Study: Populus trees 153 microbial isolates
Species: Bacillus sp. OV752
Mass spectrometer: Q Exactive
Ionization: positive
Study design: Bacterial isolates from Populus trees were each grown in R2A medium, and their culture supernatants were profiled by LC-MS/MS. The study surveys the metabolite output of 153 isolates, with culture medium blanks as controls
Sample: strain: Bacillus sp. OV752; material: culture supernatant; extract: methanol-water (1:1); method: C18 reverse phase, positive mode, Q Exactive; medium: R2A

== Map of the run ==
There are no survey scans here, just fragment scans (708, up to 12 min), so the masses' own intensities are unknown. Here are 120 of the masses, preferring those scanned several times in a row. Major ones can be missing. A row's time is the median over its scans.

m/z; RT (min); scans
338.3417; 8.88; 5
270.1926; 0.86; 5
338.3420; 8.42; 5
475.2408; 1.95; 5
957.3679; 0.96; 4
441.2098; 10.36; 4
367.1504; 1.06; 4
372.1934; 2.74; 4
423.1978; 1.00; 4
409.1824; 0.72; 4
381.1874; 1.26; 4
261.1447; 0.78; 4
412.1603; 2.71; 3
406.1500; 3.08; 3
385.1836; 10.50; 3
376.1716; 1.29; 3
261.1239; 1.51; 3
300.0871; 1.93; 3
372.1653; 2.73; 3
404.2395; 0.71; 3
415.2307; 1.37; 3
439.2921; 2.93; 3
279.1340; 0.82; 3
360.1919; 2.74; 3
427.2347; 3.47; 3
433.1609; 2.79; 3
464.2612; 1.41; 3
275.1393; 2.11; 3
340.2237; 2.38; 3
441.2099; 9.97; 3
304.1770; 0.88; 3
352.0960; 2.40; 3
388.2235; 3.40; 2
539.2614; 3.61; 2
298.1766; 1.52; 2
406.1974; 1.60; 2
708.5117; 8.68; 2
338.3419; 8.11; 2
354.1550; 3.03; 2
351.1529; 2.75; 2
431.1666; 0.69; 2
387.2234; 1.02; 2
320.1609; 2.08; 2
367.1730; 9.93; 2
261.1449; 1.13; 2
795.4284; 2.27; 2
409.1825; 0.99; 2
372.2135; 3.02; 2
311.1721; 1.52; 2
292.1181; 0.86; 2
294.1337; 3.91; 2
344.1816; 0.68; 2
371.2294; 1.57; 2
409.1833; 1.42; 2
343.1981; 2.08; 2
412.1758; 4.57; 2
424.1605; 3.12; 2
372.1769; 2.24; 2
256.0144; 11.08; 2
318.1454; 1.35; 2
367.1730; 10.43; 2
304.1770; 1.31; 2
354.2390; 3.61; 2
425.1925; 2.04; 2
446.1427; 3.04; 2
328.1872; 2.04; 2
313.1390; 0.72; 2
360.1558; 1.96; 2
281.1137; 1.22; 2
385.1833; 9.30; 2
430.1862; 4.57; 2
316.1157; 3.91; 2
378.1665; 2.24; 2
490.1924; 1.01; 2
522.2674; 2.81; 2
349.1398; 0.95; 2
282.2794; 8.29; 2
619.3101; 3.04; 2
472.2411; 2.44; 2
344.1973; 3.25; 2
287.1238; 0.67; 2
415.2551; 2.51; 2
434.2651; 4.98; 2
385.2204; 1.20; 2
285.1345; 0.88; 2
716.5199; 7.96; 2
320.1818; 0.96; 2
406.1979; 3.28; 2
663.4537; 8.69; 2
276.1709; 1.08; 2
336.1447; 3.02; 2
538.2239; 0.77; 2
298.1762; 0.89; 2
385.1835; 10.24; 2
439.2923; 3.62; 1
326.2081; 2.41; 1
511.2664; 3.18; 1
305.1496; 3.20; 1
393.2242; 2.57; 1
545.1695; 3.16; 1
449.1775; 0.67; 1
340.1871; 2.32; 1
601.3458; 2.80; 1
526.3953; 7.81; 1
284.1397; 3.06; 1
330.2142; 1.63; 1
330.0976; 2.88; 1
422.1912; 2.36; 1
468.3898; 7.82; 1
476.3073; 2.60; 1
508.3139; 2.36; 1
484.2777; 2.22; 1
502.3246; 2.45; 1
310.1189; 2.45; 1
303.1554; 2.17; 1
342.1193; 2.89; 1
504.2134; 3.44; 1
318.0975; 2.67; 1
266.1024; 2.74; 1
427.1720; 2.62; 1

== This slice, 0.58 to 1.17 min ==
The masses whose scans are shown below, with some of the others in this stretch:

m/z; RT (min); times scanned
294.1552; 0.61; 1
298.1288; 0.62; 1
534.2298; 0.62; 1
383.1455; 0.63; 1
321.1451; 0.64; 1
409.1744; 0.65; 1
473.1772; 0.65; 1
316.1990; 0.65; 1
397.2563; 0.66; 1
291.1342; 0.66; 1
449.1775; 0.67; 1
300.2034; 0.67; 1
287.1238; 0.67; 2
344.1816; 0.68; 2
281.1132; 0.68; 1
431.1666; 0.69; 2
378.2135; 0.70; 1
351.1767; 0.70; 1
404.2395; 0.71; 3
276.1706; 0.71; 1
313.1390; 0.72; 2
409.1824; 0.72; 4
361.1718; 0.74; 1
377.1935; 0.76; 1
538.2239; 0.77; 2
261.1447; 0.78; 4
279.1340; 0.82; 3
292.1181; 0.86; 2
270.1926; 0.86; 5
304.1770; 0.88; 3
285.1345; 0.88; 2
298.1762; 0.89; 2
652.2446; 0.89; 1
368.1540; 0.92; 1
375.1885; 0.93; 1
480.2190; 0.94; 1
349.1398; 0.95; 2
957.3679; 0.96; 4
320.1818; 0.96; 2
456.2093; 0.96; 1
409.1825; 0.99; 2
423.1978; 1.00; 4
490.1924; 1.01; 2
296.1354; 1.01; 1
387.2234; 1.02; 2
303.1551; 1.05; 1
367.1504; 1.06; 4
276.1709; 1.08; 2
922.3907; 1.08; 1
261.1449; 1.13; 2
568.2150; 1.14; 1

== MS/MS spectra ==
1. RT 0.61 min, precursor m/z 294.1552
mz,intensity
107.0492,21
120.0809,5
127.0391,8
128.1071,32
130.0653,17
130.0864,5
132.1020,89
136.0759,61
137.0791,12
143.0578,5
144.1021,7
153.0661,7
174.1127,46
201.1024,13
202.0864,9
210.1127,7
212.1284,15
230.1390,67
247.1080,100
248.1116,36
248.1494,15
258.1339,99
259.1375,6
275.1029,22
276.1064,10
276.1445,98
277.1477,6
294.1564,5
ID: Ion C12H24NO7+, likely [M+H]+ of C12H23NO7; structure open. Estimated probability 0.90. Likely class: Carboxylic acids and derivatives.

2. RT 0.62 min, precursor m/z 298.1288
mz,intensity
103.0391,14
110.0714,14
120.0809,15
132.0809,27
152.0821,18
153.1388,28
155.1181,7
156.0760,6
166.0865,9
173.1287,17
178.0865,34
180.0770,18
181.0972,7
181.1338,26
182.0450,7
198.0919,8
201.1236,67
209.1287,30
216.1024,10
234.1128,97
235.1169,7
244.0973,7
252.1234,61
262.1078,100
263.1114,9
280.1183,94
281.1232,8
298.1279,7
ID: Ion C14H20NO6+, likely [M+H]+ of C14H19NO6; structure open. Estimated probability 0.98.

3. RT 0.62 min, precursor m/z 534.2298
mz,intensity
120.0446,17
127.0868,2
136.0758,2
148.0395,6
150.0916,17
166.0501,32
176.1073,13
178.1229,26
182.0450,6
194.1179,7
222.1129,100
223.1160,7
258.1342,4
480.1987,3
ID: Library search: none. Tentative formulas, best first: C22H36N3O12+, score 0.21. Low-mass fragments fit 150.0916 C9H12NO+.

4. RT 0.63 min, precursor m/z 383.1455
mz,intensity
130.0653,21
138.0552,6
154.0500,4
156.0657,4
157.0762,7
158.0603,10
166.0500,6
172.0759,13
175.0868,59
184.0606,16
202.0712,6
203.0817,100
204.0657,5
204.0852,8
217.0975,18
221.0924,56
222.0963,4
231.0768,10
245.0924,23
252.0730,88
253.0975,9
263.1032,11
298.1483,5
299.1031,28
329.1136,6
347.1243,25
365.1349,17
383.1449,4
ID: Ion C17H23N2O8+, likely [M+H]+ of C17H22N2O8; structure open. Estimated probability 0.97.

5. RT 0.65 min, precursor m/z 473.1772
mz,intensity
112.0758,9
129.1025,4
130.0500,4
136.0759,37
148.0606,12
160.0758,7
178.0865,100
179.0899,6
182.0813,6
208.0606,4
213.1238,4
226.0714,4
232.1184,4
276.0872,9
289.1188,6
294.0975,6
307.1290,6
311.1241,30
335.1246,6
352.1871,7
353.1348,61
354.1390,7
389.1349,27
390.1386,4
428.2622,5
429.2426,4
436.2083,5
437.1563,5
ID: Ion C20H29N2O11+, likely [M+H]+ of C20H28N2O11; structure open. Estimated probability 0.96. Likely class: Carboxylic acids and derivatives.

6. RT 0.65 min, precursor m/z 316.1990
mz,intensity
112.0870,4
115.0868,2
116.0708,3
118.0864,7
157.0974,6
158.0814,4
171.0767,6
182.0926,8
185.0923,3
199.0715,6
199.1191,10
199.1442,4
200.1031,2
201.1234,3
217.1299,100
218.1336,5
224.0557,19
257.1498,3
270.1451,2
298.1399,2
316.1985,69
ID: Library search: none. Tentative formulas, best first: C13H26N5O4+, score 0.42. Low-mass fragments fit 171.0767 C7H11N2O3+, 157.0974 C7H13N2O2+, 118.0864 C5H12NO2+.

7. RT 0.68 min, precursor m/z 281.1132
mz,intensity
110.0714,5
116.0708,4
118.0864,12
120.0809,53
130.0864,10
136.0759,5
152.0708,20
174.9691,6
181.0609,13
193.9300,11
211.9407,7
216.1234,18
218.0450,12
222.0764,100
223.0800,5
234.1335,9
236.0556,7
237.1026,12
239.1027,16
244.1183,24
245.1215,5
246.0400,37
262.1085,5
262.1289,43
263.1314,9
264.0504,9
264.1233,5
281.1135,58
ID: Ion C13H17N2O5+, likely [M+H]+ of C13H16N2O5; structure open. Estimated probability 0.80.

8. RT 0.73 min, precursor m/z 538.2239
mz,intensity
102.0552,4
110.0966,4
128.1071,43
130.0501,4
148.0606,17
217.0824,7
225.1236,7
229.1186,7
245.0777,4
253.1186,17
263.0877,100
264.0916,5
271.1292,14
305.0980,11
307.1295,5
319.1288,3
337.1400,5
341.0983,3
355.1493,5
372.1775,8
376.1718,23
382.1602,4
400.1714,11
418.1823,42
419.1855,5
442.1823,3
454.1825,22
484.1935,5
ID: Ion C21H36N3O13+, likely [M+H]+ of C21H35N3O13; structure open. Estimated probability 0.86.

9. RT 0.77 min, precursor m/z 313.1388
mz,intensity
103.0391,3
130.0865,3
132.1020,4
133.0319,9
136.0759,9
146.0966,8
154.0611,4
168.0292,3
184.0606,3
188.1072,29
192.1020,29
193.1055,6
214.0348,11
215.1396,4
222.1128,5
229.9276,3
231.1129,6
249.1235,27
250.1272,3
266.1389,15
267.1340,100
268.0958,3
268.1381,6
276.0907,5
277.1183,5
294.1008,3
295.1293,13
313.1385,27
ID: Ion C14H21N2O6+, likely [M+H]+ of C14H20N2O6; structure open. Estimated probability 0.83. Likely class: Carboxylic acids and derivatives.

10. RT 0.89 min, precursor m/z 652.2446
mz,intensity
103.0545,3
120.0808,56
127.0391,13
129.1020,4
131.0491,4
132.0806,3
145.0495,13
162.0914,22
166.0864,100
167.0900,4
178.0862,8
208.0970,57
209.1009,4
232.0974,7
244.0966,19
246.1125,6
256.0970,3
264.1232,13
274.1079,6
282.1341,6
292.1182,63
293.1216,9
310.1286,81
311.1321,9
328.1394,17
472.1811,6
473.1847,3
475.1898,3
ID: Ion C27H42NO17+, likely [M+H]+ of C27H41NO17; structure open. Estimated probability 0.99.

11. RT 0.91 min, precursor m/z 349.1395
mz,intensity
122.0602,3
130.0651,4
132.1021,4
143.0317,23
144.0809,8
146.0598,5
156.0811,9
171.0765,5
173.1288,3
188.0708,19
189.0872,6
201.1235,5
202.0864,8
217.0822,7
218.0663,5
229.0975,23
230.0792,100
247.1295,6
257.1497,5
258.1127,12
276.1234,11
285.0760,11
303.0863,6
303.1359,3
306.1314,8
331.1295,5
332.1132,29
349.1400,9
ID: The ion is C17H21N2O6+. Estimated probability 1.00.

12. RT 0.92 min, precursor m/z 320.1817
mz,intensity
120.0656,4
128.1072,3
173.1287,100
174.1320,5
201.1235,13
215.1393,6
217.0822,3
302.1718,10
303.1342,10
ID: Ion C13H26N3O6+, likely [M+H]+ of C13H25N3O6; structure open. Estimated probability 0.99.
Structure candidates for C13H25N3O6 [M+H]+, most likely first: Ser-Leu-Thr, CC(C)CC(NC(=O)C(N)CO)C(=O)NC(C(=O)O)C(C)O, p=0.06 | Ser-Ile-Thr, CCC(C)C(NC(=O)C(N)CO)C(=O)NC(C(=O)O)C(C)O, p=0.04 | none of these, p=0.90

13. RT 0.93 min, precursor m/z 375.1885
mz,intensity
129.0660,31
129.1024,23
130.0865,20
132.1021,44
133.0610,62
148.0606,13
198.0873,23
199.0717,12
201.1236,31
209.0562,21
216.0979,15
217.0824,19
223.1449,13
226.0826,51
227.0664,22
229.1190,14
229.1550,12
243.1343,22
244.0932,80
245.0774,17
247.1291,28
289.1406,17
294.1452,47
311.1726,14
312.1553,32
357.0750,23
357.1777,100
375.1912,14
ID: Ion C15H27N4O7+, likely [M+H]+ of C15H26N4O7; structure open. Estimated probability 0.98.

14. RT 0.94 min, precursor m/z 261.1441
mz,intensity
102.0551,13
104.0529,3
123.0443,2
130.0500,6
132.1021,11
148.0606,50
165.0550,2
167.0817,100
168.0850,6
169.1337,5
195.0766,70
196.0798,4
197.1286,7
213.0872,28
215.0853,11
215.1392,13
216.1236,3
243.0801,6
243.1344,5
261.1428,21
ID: Ion C11H21N2O5+, likely [M+H]+ of C11H20N2O5; structure open. Estimated probability 1.00. Likely class: Carboxylic acids and derivatives.

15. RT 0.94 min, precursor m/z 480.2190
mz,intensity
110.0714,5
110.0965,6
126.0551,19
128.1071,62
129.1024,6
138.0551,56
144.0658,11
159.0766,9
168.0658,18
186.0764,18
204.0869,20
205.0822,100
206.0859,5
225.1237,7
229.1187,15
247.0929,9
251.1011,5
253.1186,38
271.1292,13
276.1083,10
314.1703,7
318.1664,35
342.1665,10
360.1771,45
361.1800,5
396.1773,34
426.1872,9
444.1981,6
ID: Ion C19H34N3O11+, likely [M+H]+ of C19H33N3O11; structure open. Estimated probability 0.92.

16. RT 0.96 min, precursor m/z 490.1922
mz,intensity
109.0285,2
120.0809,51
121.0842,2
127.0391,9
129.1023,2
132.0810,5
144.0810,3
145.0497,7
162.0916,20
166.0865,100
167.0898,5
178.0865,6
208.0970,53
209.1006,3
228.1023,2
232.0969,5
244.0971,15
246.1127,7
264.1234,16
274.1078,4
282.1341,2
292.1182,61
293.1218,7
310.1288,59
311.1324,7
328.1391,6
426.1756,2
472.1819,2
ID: Ion C21H32NO12+, likely [M+H]+ of C21H31NO12; structure open. Estimated probability 0.99. Likely class: Carboxylic acids and derivatives.
Structure candidates for C21H31NO12 [M+H]+, most likely first: O=C(O)C(Cc1ccccc1)NCC1(O)OCC(O)C(OC2OC(CO)C(O)C(O)C2O)C1O, p=0.09 | O=C(O)C(Cc1ccccc1)NC1OC(CO)C(OC2OC(CO)C(O)C(O)C2O)C(O)C1O, p=0.03 | none of these, p=0.88

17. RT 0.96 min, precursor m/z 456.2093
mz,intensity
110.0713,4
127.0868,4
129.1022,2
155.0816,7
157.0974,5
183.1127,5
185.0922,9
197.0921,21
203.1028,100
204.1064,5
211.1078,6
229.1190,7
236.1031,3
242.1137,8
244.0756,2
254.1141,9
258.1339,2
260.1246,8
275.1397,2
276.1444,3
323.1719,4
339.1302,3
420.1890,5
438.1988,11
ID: Ion C19H30N5O8+, likely [M+H]+ of C19H29N5O8; structure open. Estimated probability 0.96.

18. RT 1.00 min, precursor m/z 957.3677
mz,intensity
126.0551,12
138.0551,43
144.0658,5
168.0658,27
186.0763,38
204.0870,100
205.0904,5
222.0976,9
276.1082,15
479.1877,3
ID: The ion is C38H61N4O24+. Estimated probability 0.90. Likely class: Organooxygen compounds.
Structure candidates, most likely first: CC(=O)NC1C(OC2C(CO)OC(OC3C(CO)OC(OC4C5COC(O5)C(NC(C)=O)C4OC(C)C(=O)O)C(NC(C)=O)C3O)C(NC(C)=O)C2OC(C)C(=O)O)OC(CO)C(O)C1O as [M+H]+, p=0.27 | opyranose, CC(=O)NC1C(OC2C(CO)OC(OC3C(CO)OC(OC4C(CO)OC(O)C(NC(C)=O)C4OC(C)C(=O)O)C(NC(C)=O)C3O)C(NC(C)=O)C2OC(C)C(=O)O)OC(CO)C(O)C1O as [M+H-H2O]+, p=0.11 | CC(=O)NC1C(O)OC(CO)C(OC2OC(CO)C(OC3OC(CO)C(OC4OC(CO)C(O)C(OC(C)C(=O)O)C4NC(C)=O)C(O)C3NC(C)=O)C(OC(C)C(=O)O)C2NC(C)=O)C1O as [M+H-H2O]+, p=0.08 | none of these, p=0.54

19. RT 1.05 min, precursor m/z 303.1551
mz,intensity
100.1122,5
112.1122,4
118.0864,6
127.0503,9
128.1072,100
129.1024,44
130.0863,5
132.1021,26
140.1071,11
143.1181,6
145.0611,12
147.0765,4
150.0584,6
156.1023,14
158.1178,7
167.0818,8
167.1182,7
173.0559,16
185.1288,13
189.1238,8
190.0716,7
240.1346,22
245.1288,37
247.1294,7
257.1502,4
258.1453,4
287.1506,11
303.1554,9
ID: Ion C13H23N2O6+, likely [M+H]+ of C13H22N2O6; structure open. Estimated probability 0.97.

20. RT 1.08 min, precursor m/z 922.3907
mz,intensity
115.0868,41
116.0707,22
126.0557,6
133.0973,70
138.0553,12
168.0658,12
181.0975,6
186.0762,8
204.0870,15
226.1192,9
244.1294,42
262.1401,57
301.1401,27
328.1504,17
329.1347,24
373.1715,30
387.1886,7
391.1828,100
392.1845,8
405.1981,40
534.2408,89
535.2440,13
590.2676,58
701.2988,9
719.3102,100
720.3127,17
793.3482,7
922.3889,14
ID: Ion C37H60N7O20+, likely [M+H]+ of C37H59N7O20; structure open. Estimated probability 0.99. Likely class: Carboxylic acids and derivatives.

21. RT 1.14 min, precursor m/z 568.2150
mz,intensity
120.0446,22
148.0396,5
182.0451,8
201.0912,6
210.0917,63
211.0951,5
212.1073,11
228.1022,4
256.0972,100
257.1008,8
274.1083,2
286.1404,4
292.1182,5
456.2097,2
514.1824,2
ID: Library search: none. Tentative formulas, best first: C28H35NNaO10+, score 0.21.

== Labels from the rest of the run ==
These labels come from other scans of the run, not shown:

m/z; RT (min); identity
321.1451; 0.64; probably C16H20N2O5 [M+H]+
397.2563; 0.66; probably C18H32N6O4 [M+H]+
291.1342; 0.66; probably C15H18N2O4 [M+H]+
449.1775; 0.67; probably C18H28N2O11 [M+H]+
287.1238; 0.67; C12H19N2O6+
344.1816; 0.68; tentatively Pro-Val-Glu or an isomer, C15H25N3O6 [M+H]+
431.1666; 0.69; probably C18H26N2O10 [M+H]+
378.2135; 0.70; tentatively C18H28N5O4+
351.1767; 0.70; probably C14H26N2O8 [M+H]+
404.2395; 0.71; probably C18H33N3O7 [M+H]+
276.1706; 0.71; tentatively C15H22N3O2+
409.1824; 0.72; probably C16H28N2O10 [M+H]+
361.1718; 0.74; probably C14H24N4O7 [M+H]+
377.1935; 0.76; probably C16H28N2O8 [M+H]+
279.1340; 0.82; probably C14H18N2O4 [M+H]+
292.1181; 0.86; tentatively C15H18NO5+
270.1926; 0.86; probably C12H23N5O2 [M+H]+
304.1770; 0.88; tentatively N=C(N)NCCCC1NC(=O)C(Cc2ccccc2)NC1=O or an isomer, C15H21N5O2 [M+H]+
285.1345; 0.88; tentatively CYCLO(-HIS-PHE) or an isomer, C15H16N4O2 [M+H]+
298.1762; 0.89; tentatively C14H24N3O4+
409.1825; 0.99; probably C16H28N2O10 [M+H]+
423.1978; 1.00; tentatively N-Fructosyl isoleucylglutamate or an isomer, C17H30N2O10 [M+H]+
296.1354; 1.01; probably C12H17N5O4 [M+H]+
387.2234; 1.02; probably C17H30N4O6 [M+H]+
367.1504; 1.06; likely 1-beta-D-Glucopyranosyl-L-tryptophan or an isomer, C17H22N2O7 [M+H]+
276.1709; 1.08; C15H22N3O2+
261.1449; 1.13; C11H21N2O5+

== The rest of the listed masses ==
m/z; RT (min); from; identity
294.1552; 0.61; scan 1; probably C12H23NO7 [M+H]+
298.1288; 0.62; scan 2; probably C14H19NO6 [M+H]+
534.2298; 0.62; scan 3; no label
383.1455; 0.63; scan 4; probably C17H22N2O8 [M+H]+
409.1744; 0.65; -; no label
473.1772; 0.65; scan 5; probably C20H28N2O11 [M+H]+
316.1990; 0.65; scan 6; no label
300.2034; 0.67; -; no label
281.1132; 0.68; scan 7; probably C13H16N2O5 [M+H]+
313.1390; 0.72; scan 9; probably C14H20N2O6 [M+H]+
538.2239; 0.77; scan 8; probably C21H35N3O13 [M+H]+
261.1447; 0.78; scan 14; probably C11H20N2O5 [M+H]+
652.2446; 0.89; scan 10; probably C27H41NO17 [M+H]+
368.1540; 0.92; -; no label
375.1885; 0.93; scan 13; probably C15H26N4O7 [M+H]+
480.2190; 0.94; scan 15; probably C19H33N3O11 [M+H]+
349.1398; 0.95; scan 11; C17H21N2O6+
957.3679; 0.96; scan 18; C38H61N4O24+
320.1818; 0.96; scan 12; probably C13H25N3O6 [M+H]+
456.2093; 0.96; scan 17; probably C19H29N5O8 [M+H]+
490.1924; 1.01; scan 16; probably C21H31NO12 [M+H]+
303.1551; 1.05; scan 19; probably C13H22N2O6 [M+H]+
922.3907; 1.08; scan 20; probably C37H59N7O20 [M+H]+
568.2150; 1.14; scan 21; no label